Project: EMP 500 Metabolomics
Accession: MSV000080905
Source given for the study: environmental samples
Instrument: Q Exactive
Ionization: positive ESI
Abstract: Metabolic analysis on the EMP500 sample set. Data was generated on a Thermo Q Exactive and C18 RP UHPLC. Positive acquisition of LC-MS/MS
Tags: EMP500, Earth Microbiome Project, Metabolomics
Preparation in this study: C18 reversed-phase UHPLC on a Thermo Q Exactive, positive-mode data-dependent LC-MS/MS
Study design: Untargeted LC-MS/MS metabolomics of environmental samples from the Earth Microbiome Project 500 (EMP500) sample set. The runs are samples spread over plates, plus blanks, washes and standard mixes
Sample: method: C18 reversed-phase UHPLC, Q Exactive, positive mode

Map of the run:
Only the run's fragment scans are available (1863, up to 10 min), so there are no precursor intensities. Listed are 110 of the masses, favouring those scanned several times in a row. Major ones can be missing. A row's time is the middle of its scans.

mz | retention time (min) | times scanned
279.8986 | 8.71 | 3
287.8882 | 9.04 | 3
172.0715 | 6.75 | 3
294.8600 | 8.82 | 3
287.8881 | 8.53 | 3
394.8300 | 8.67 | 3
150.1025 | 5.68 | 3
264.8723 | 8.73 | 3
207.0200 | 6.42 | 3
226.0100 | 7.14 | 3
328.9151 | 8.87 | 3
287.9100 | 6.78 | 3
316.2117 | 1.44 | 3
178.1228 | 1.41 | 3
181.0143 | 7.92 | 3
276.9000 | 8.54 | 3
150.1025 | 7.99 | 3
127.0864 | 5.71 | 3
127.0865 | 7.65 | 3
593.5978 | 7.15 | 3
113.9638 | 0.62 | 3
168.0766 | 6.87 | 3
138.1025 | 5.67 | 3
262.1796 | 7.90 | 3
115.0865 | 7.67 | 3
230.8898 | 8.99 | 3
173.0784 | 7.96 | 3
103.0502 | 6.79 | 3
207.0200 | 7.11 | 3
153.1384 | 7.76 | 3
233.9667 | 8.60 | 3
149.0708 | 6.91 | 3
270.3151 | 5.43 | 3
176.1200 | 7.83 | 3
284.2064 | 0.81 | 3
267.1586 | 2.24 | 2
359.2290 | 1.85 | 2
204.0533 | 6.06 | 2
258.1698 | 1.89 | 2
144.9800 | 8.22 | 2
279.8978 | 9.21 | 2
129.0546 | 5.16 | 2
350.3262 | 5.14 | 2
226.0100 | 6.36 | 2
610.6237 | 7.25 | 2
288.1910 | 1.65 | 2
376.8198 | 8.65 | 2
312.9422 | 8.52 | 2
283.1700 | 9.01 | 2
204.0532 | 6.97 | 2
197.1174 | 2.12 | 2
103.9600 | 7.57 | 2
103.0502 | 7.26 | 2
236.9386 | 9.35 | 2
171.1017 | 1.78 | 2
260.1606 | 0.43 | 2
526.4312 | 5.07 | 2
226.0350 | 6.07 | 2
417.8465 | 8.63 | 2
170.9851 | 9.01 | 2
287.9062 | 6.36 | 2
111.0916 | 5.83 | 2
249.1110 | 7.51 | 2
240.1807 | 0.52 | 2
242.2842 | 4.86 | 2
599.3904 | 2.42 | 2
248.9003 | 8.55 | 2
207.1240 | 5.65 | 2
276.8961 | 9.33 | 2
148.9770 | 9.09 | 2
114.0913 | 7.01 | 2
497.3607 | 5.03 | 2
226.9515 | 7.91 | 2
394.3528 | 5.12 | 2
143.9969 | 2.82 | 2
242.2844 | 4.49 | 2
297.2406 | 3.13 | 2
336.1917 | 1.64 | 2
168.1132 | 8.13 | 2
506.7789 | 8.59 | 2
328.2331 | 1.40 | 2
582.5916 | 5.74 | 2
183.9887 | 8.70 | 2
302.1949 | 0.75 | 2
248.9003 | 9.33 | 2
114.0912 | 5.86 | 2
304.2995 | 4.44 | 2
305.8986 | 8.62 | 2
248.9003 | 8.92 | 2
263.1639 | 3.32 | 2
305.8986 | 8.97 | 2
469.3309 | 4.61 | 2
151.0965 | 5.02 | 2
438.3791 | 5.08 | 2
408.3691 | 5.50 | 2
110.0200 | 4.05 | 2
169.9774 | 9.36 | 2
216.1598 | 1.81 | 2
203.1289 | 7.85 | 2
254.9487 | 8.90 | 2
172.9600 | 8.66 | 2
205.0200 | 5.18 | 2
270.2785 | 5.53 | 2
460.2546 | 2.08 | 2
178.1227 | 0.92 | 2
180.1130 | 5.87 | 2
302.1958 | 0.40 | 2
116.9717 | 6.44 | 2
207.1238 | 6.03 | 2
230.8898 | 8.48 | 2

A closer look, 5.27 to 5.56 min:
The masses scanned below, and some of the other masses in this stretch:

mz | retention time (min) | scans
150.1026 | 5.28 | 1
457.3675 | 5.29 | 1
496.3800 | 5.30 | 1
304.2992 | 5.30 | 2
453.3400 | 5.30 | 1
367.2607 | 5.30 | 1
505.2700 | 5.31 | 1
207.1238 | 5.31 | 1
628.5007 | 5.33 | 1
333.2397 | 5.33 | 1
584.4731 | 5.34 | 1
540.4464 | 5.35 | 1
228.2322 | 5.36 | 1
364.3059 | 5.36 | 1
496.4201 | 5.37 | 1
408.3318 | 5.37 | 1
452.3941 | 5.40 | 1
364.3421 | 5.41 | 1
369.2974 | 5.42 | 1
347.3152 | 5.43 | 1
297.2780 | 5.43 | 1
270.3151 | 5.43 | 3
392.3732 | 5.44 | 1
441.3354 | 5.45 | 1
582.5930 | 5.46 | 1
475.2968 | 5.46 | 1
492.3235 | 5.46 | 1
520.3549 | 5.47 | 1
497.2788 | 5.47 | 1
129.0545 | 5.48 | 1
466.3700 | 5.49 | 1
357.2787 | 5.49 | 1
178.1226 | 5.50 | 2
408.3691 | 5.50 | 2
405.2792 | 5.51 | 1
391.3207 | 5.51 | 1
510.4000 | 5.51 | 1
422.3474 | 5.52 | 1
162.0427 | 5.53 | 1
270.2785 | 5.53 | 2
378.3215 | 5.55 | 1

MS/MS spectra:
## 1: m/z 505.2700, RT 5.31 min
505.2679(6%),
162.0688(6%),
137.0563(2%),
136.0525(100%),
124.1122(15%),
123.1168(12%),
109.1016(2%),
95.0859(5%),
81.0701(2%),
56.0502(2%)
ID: By mass alone: 124.1122 C8H14N+, 123.1168 C9H15+, 95.0859 C7H11+. Candidate ion formulas, none certain: C30H37N2O5+ 0.38.

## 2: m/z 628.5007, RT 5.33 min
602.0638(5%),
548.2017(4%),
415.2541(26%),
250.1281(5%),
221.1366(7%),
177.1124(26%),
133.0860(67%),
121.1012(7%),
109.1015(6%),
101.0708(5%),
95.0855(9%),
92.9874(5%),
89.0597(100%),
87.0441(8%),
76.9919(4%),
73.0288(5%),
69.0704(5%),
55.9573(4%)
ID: [M+NH4]+ of C32H66O10; a weak lead is CCCCCCCCCCCCCCOCCOCCOCCOCCOCCOCCOCCOCCOCCO or something close to it. Estimated probability 0.64. Likely class: Organooxygen compounds.
Peak assignments: 415.2541 = C18H39O10+ | 250.1281 = C10H20NO6+ | 177.1124 = C8H17O4+ | 133.0860 = C6H13O3+ | 121.1012 = C9H13+ | 109.1015 = C8H13+ | 95.0855 = C7H11+ | 89.0597 = C4H9O2+ | 87.0441 = C4H7O2+ | 73.0288 = C3H5O2+ | 69.0704 = C5H9+

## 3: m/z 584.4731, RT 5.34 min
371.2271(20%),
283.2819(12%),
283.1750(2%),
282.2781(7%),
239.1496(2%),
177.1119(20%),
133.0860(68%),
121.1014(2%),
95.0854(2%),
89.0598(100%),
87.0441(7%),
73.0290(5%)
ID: [M+NH4]+ of C30H62O9; a weak lead is CCCCCCCCCCCCCCOCCOCCOCCOCCOCCOCCOCCOCCO or something close to it. Estimated probability 0.58. Likely class: Organooxygen compounds.
Peak assignments: 371.2271 = C16H35O9+ | 282.2781 = C18H36NO+ | 177.1119 = C8H17O4+ | 133.0860 = C6H13O3+ | 89.0598 = C4H9O2+ | 87.0441 = C4H7O2+ | 73.0290 = C3H5O2+

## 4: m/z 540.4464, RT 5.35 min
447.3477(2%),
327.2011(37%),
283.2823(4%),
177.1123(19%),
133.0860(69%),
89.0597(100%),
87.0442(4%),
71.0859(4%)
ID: [M+NH4]+ of C28H58O8; a weak lead is CCCCCCCCCCCCCCOCCOCCOCCOCCOCCOCCOCCO or something close to it. Estimated probability 0.61. Likely class: Organooxygen compounds.
Peak assignments: 327.2011 = C14H31O8+ | 87.0442 = C4H7O2+

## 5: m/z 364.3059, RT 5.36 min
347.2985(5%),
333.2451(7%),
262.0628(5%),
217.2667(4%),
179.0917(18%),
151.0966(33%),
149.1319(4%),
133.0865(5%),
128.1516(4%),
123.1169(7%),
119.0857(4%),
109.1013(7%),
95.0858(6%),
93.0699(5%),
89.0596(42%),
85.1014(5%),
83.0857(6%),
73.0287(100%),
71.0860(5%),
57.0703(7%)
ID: [M+NH4]+ of C19H38O5; a weak lead is 2-[2-(2-dodecoxyethoxy)ethoxy]ethyl formate, CCCCCCCCCCCCOCCOCCOCCOC=O or something close to it. Estimated probability 0.70. Likely class: Carboxylic acids and derivatives.
Peak assignments: 179.0917 = C7H15O5+ loss of C12H27N | 151.0966 = C6H15O4+ | 149.1319 = C11H17+ | 123.1169 = C9H15+ | 119.0857 = C9H11+ | 109.1013 = C8H13+ | 95.0858 = C7H11+ | 93.0699 = C7H9+ | 85.1014 = C6H13+ | 83.0857 = C6H11+ | 73.0287 = C3H5O2+ | 71.0860 = C5H11+ | 57.0703 = C4H9+

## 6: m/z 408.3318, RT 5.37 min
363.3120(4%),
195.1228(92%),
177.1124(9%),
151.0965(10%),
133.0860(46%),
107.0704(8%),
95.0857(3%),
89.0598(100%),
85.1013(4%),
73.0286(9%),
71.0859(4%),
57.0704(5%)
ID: [M+NH4]+ of C21H42O6; a weak lead is 2-[2-[2-(2-dodecoxyethoxy)ethoxy]ethoxy]ethyl formate, CCCCCCCCCCCCOCCOCCOCCOCCOC=O or something close to it. Estimated probability 0.69. Likely class: Carboxylic acids and derivatives.
Peak assignments: 195.1228 = C8H19O5+ | 151.0965 = C6H15O4+ | 107.0704 = C4H11O3+ | 73.0286 = C3H5O2+ | 71.0859 = C5H11+ | 57.0704 = C4H9+

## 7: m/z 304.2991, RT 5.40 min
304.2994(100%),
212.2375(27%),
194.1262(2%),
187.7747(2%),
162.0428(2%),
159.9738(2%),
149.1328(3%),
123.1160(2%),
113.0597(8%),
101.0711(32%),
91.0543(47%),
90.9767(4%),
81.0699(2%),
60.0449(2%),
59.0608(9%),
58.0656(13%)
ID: Likely Benzododecinium, CCCCCCCCCCCC[N+](C)(C)Cc1ccccc1 or a close isomer (C21H38N, [M]+). Estimated probability 0.73. Likely class: Benzene and substituted derivatives.
Peak assignments: 304.2994 = C21H38N+ (precursor) | 212.2375 = C14H30N+ loss of C7H8 | 149.1328 = C11H17+ loss of C10H21N | 91.0543 = C7H7+ | 81.0699 = C6H9+ | 58.0656 = C3H8N+

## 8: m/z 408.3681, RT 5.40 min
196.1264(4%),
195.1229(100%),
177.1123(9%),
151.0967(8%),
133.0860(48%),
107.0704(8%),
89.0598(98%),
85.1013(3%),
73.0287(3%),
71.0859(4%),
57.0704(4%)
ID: [M+NH4]+ of C22H46O5; a weak lead is 2-[2-[2-(2-tetradecoxyethoxy)ethoxy]ethoxy]ethanol, CCCCCCCCCCCCCCOCCOCCOCCOCCO or something close to it. Estimated probability 0.64. Likely class: Organooxygen compounds.
Peak assignments: 195.1229 = C8H19O5+ | 151.0967 = C6H15O4+ | 107.0704 = C4H11O3+ | 57.0704 = C4H9+

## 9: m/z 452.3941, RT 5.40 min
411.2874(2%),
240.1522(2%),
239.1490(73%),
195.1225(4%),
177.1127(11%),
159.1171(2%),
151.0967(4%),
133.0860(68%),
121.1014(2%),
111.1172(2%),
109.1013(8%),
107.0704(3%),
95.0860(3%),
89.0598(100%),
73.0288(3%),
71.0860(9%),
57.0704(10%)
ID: Likely CCCCCCCCCCCCCCOCCOCCOCCOCCOCCO or a close isomer (C24H50O6, [M+NH4]+). Estimated probability 0.74. Likely class: Organooxygen compounds.
Peak assignments: 239.1490 = C10H23O6+ | 195.1225 = C8H19O5+ | 109.1013 = C8H13+ | 71.0860 = C5H11+ | 57.0704 = C4H9+

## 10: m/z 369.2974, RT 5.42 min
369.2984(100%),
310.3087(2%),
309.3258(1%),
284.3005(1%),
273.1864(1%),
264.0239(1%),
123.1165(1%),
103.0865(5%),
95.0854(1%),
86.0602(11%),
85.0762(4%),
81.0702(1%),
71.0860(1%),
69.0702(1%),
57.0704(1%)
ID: By mass alone: 103.0865 C4H11N2O+, 95.0854 C7H11+, 86.0602 C4H8NO+, 85.0762 C4H9N2+, 69.0702 C5H9+, 57.0704 C4H9+.

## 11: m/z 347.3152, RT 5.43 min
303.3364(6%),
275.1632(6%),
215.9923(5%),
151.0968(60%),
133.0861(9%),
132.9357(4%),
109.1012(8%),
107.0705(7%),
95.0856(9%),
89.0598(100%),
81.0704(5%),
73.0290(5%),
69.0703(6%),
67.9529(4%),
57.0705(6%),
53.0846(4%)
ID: Likely 2-[2-(2-tetradecoxyethoxy)ethoxy]ethanol, CCCCCCCCCCCCCCOCCOCCOCCO or a close isomer (C20H42O4, [M+H]+). Estimated probability 0.72. Likely class: Organooxygen compounds.
Peak assignments: 151.0968 = C6H15O4+ loss of C14H28 | 109.1012 = C8H13+ | 107.0705 = C4H11O3+ | 95.0856 = C7H11+ | 81.0704 = C6H9+ | 73.0290 = C3H5O2+ | 69.0703 = C5H9+ | 57.0705 = C4H9+

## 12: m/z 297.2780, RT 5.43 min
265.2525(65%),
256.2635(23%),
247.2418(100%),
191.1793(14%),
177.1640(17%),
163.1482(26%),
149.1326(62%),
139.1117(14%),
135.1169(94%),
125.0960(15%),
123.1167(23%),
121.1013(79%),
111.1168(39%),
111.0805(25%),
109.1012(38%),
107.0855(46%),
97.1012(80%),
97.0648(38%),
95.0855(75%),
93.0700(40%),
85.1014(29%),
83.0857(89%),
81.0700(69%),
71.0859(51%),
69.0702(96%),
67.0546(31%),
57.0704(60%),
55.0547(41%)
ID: Tentatively the lipid FA 18:1 methyl ester (C19H36O2, [M+H]+). Estimated probability 0.65.
Peak assignments: 265.2525 = C18H33O+ loss of CH4O | 247.2418 = C18H31+ | 163.1482 = C12H19+ | 149.1326 = C11H17+ | 139.1117 = C9H15O+ loss of C10H22O | 135.1169 = C10H15+ | 125.0960 = C8H13O+ loss of C11H24O | 123.1167 = C9H15+ loss of C10H22O2 | 121.1013 = C9H13+ | 111.1168 = C8H15+ loss of C11H22O2 | 111.0805 = C7H11O+ loss of C12H26O | 109.1012 = C8H13+ loss of C11H24O2 | 107.0855 = C8H11+ | 97.1012 = C7H13+ | 97.0648 = C6H9O+ | 95.0855 = C7H11+ | 93.0700 = C7H9+ | 85.1014 = C6H13+ | 83.0857 = C6H11+ | 81.0700 = C6H9+ | 71.0859 = C5H11+ | 69.0702 = C5H9+ | 67.0546 = C5H7+ | 57.0704 = C4H9+ | 55.0547 = C4H7+

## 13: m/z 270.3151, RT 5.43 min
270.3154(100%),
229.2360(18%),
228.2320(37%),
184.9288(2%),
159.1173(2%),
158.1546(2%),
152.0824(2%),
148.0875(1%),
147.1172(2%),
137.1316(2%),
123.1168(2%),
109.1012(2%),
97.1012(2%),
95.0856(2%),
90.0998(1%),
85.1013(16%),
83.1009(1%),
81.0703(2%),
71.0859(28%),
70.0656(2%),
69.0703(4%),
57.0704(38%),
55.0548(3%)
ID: Ion formula C18H40N+; adduct and structure open. A better scan would help confirm this. Estimated probability 0.93.
Peak assignments: 270.3154 = C18H40N+ (precursor) | 97.1012 = C7H13+ | 85.1013 = C6H13+ loss of C12H27N | 71.0859 = C5H11+ loss of C13H29N | 69.0703 = C5H9+ | 57.0704 = C4H9+ | 55.0548 = C4H7+

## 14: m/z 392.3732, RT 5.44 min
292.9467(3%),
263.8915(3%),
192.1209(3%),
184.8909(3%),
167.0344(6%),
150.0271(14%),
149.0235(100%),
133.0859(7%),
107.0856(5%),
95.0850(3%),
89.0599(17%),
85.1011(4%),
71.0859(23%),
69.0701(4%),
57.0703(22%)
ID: Likely formula C22H46O4 ([M+NH4]+, ion C22H50NO4+).

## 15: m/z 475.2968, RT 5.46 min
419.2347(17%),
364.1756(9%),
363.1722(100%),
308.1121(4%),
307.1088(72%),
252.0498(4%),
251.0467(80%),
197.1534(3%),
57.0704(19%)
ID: Likely formula C28H43O4P ([M+H]+, ion C28H44O4P+). Estimated probability 0.90. Likely class: Organic phosphoric acids and derivatives.
Peak assignments: 419.2347 = C24H36O4P+ loss of C4H8 | 363.1722 = C20H28O4P+ loss of C8H16 | 307.1088 = C16H20O4P+ loss of C12H24 | 251.0467 = C12H12O4P+ | 57.0704 = C4H9+

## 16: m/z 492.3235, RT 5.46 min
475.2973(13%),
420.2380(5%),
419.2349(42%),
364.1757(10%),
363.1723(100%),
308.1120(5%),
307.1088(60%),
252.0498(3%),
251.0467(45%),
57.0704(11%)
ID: Comes out with scan 15, and the two masses fit one molecule, C28H43O4P, as [M+H]+ there and [M+NH4]+ here. [M+NH4]+ of C28H43O4P; best candidate, uncertain: bis(2,4-ditert-butylphenyl) hydrogen phosphate, CC(C)(C)c1ccc(OP(=O)(O)Oc2ccc(C(C)(C)C)cc2C(C)(C)C)c(C(C)(C)C)c1. Estimated probability 0.64. Likely class: Organic phosphoric acids and derivatives.
Candidates for C28H43O4P [M+NH4]+, with the chance of each: bis(2,4-ditert-butylphenyl) hydrogen phosphate, CC(C)(C)c1ccc(OP(=O)(O)Oc2ccc(C(C)(C)C)cc2C(C)(C)C)c(C(C)(C)C)c1: 0.64 | bis(2,6-ditert-butylphenyl) hydrogen phosphate, CC(C)(C)c1cccc(C(C)(C)C)c1OP(=O)(O)Oc1c(C(C)(C)C)cccc1C(C)(C)C: 0.04 | bis(3,5-ditert-butylphenyl) hydrogen phosphate, CC(C)(C)c1cc(OP(=O)(O)Oc2cc(C(C)(C)C)cc(C(C)(C)C)c2)cc(C(C)(C)C)c1: 0.03 | none of these: 0.29
Peak assignments: 475.2973 = C28H44O4P+ loss of NH3 | 419.2349 = C24H36O4P+ loss of C4H11N | 363.1723 = C20H28O4P+ loss of C8H19N | 307.1088 = C16H20O4P+ loss of C12H27N | 251.0467 = C12H12O4P+ | 57.0704 = C4H9+

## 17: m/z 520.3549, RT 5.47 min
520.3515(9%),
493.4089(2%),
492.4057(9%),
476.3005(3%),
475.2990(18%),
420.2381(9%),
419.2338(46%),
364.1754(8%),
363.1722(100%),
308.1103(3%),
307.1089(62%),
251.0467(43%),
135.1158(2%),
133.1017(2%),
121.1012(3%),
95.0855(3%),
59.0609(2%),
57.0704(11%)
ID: [M+NH4]+ of C30H47O4P; best candidate, uncertain: bis(2,4-ditert-butylphenyl) ethyl phosphate, CCOP(=O)(Oc1ccc(C(C)(C)C)cc1C(C)(C)C)Oc1ccc(C(C)(C)C)cc1C(C)(C)C. Estimated probability 0.66.
Candidates for C30H47O4P [M+NH4]+, with the chance of each: bis(2,4-ditert-butylphenyl) ethyl phosphate, CCOP(=O)(Oc1ccc(C(C)(C)C)cc1C(C)(C)C)Oc1ccc(C(C)(C)C)cc1C(C)(C)C: 0.66 | none of these: 0.34
Peak assignments: 520.3515 = C30H51NO4P+ (precursor) | 475.2990 = C28H44O4P+ loss of C2H7N | 419.2338 = C24H36O4P+ loss of C6H15N | 363.1722 = C20H28O4P+ loss of C10H23N | 307.1089 = C16H20O4P+ | 251.0467 = C12H12O4P+ | 57.0704 = C4H9+

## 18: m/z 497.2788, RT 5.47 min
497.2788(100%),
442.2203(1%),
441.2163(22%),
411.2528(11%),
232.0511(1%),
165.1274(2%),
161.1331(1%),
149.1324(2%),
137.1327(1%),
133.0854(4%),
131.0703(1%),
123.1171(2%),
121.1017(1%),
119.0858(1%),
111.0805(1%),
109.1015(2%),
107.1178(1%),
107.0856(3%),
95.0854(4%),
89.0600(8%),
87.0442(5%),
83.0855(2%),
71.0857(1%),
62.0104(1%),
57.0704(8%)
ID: Appears at about the same time as scan 16, and the two masses fit one molecule, C28H43O4P, as [M+NH4]+ there and [M+Na]+ here. Going by this scan only: Tentative composition C24H41N4O5S+. A better scan would help confirm this. Estimated probability 0.66.
Candidates for C24H40N4O5S [M+H]+, with the chance of each: Cc1c(C)c(S(=O)(=O)NC(N)=NCCCC(N)C(=O)OC(C)(C)C)c(C)c2c1OC(C)(C)CC2: 0.36 | none of these: 0.64
Peak assignments: 497.2788 = C24H41N4O5S+ (precursor) | 441.2163 = C20H33N4O5S+ loss of C4H8 | 411.2528 = C24H33N3O3+• | 165.1274 = C11H17O+ | 161.1331 = C12H17+ | 149.1324 = C11H17+ | 137.1327 = C10H17+ | 131.0703 = C6H11O3+ | 123.1171 = C9H15+ | 121.1017 = C9H13+ | 119.0858 = C9H11+ | 111.0805 = C7H11O+ | 109.1015 = C8H13+ | 107.0856 = C8H11+ | 95.0854 = C7H11+ | 87.0442 = C4H7O2+ | 83.0855 = C6H11+ | 57.0704 = C4H9+

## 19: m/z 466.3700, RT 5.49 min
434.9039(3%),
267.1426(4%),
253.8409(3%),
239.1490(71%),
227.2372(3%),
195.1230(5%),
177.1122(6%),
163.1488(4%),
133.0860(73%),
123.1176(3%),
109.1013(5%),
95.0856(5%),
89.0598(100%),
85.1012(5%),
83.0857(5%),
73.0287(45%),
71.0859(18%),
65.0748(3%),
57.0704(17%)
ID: By mass alone: 89.0598 C4H9O2+, 73.0287 C3H5O2+, 71.0859 C5H11+, 57.0704 C4H9+.

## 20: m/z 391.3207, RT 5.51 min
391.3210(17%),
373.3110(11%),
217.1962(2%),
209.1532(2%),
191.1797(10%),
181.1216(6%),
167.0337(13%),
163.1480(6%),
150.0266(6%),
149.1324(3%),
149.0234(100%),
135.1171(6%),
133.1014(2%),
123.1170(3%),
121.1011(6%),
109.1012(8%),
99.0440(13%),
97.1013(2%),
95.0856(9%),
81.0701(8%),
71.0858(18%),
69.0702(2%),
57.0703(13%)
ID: Ion formula C25H43O3+; adduct and structure open.

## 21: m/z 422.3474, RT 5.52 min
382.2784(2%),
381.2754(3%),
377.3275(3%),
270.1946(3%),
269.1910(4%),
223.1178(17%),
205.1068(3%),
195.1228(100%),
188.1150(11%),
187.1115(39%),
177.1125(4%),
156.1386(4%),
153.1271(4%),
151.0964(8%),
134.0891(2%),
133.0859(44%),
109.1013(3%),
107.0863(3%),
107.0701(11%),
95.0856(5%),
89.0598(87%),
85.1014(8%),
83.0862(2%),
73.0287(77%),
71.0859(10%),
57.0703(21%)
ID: Likely formula C22H44O6 ([M+NH4]+, ion C22H48NO6+). Estimated probability 0.78.
Peak assignments: 223.1178 = C9H19O6+ loss of C13H29N | 195.1228 = C8H19O5+ | 187.1115 = C13H15O+ | 151.0964 = C6H15O4+ | 107.0701 = C4H11O3+ | 95.0856 = C7H11+ | 85.1014 = C6H13+ | 73.0287 = C3H5O2+ | 71.0859 = C5H11+ | 57.0703 = C4H9+

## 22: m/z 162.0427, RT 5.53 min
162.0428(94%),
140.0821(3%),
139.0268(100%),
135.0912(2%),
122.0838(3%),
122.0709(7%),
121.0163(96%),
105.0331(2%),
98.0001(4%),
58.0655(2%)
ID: Probably not a sample metabolite as such: calcium adduct ion, CaC2H10N4O2+. Estimated probability 0.67.

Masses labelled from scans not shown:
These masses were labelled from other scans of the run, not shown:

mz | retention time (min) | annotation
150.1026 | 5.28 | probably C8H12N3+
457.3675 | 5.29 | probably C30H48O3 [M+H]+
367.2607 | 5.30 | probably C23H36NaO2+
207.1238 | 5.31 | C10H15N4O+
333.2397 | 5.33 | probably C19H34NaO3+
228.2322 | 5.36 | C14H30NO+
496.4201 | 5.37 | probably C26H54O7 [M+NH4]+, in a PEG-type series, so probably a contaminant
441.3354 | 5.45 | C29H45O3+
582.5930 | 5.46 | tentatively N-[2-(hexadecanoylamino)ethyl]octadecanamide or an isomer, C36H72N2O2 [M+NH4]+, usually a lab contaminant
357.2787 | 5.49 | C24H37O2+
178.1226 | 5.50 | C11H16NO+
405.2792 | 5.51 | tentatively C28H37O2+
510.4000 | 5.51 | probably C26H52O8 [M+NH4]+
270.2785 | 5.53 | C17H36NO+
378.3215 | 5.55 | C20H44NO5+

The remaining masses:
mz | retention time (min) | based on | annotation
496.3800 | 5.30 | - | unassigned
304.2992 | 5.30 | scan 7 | likely Benzododecinium or an isomer, C21H38N [M]+, usually a lab contaminant
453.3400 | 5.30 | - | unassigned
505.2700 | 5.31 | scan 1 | unassigned
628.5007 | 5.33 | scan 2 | tentatively CCCCCCCCCCCCCCOCCOCCOCCOCCOCCOCCOCCOCCOCCO or an isomer, C32H66O10 [M+NH4]+, usually a lab contaminant
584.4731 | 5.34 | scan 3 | tentatively CCCCCCCCCCCCCCOCCOCCOCCOCCOCCOCCOCCOCCO or an isomer, C30H62O9 [M+NH4]+, usually a lab contaminant
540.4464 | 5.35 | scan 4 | tentatively CCCCCCCCCCCCCCOCCOCCOCCOCCOCCOCCOCCO or an isomer, C28H58O8 [M+NH4]+, usually a lab contaminant
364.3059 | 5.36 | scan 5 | tentatively 2-[2-(2-dodecoxyethoxy)ethoxy]ethyl formate or an isomer, C19H38O5 [M+NH4]+, usually a lab contaminant
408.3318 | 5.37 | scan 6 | tentatively 2-[2-[2-(2-dodecoxyethoxy)ethoxy]ethoxy]ethyl formate or an isomer, C21H42O6 [M+NH4]+, usually a lab contaminant
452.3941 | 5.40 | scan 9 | likely CCCCCCCCCCCCCCOCCOCCOCCOCCOCCO or an isomer, C24H50O6 [M+NH4]+, usually a lab contaminant
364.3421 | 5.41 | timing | probably [M+NH4]+ of the molecule that gives 347.3152 (likely 2-[2-(2-tetradecoxyethoxy)ethoxy]ethanol or an isomer), usually a lab contaminant
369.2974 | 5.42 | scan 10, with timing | probably [M+Na]+ of the molecule that gives 347.3152 (likely 2-[2-(2-tetradecoxyethoxy)ethoxy]ethanol or an isomer), usually a lab contaminant
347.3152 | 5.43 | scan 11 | likely 2-[2-(2-tetradecoxyethoxy)ethoxy]ethanol or an isomer, C20H42O4 [M+H]+, usually a lab contaminant
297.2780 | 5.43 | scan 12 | tentatively FA 18:1 methyl ester, C19H36O2 [M+H]+
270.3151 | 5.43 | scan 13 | probably C18H40N+
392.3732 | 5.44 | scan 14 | probably C22H46O4 [M+NH4]+
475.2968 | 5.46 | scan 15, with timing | probably [M+H]+ of the molecule that gives 492.3235 (C28H43O4P), usually a lab contaminant
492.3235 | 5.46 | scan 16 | tentatively bis(2,4-ditert-butylphenyl) hydrogen phosphate, C28H43O4P [M+NH4]+, usually a lab contaminant
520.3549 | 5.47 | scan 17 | tentatively bis(2,4-ditert-butylphenyl) ethyl phosphate, C30H47O4P [M+NH4]+, usually a lab contaminant
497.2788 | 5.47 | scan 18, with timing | tentatively C24H41N4O5S+, though it may just be [M+Na]+ of the molecule that gives 492.3235 (C28H43O4P), usually a lab contaminant
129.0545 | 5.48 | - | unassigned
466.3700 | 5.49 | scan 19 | unassigned
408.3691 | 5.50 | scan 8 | tentatively 2-[2-[2-(2-tetradecoxyethoxy)ethoxy]ethoxy]ethanol or an isomer, C22H46O5 [M+NH4]+, usually a lab contaminant
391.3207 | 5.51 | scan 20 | probably C25H43O3+
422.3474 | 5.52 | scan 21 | probably C22H44O6 [M+NH4]+
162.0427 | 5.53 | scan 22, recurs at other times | probably a calcium adduct ion (perhaps background, or a peak's tail)

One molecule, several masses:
- At 5.43 min, 3 masses probably come from one molecule, likely 2-[2-(2-tetradecoxyethoxy)ethoxy]ethanol or an isomer (C20H42O4), usually a lab contaminant: 347.3152 [M+H]+, 369.2974 [M+Na]+ and 364.3421 [M+NH4]+.
- At 5.46 min, 2 masses probably come from one molecule, tentatively bis(2,4-ditert-butylphenyl) hydrogen phosphate (C28H43O4P), usually a lab contaminant: 492.3235 [M+NH4]+ and 475.2968 [M+H]+.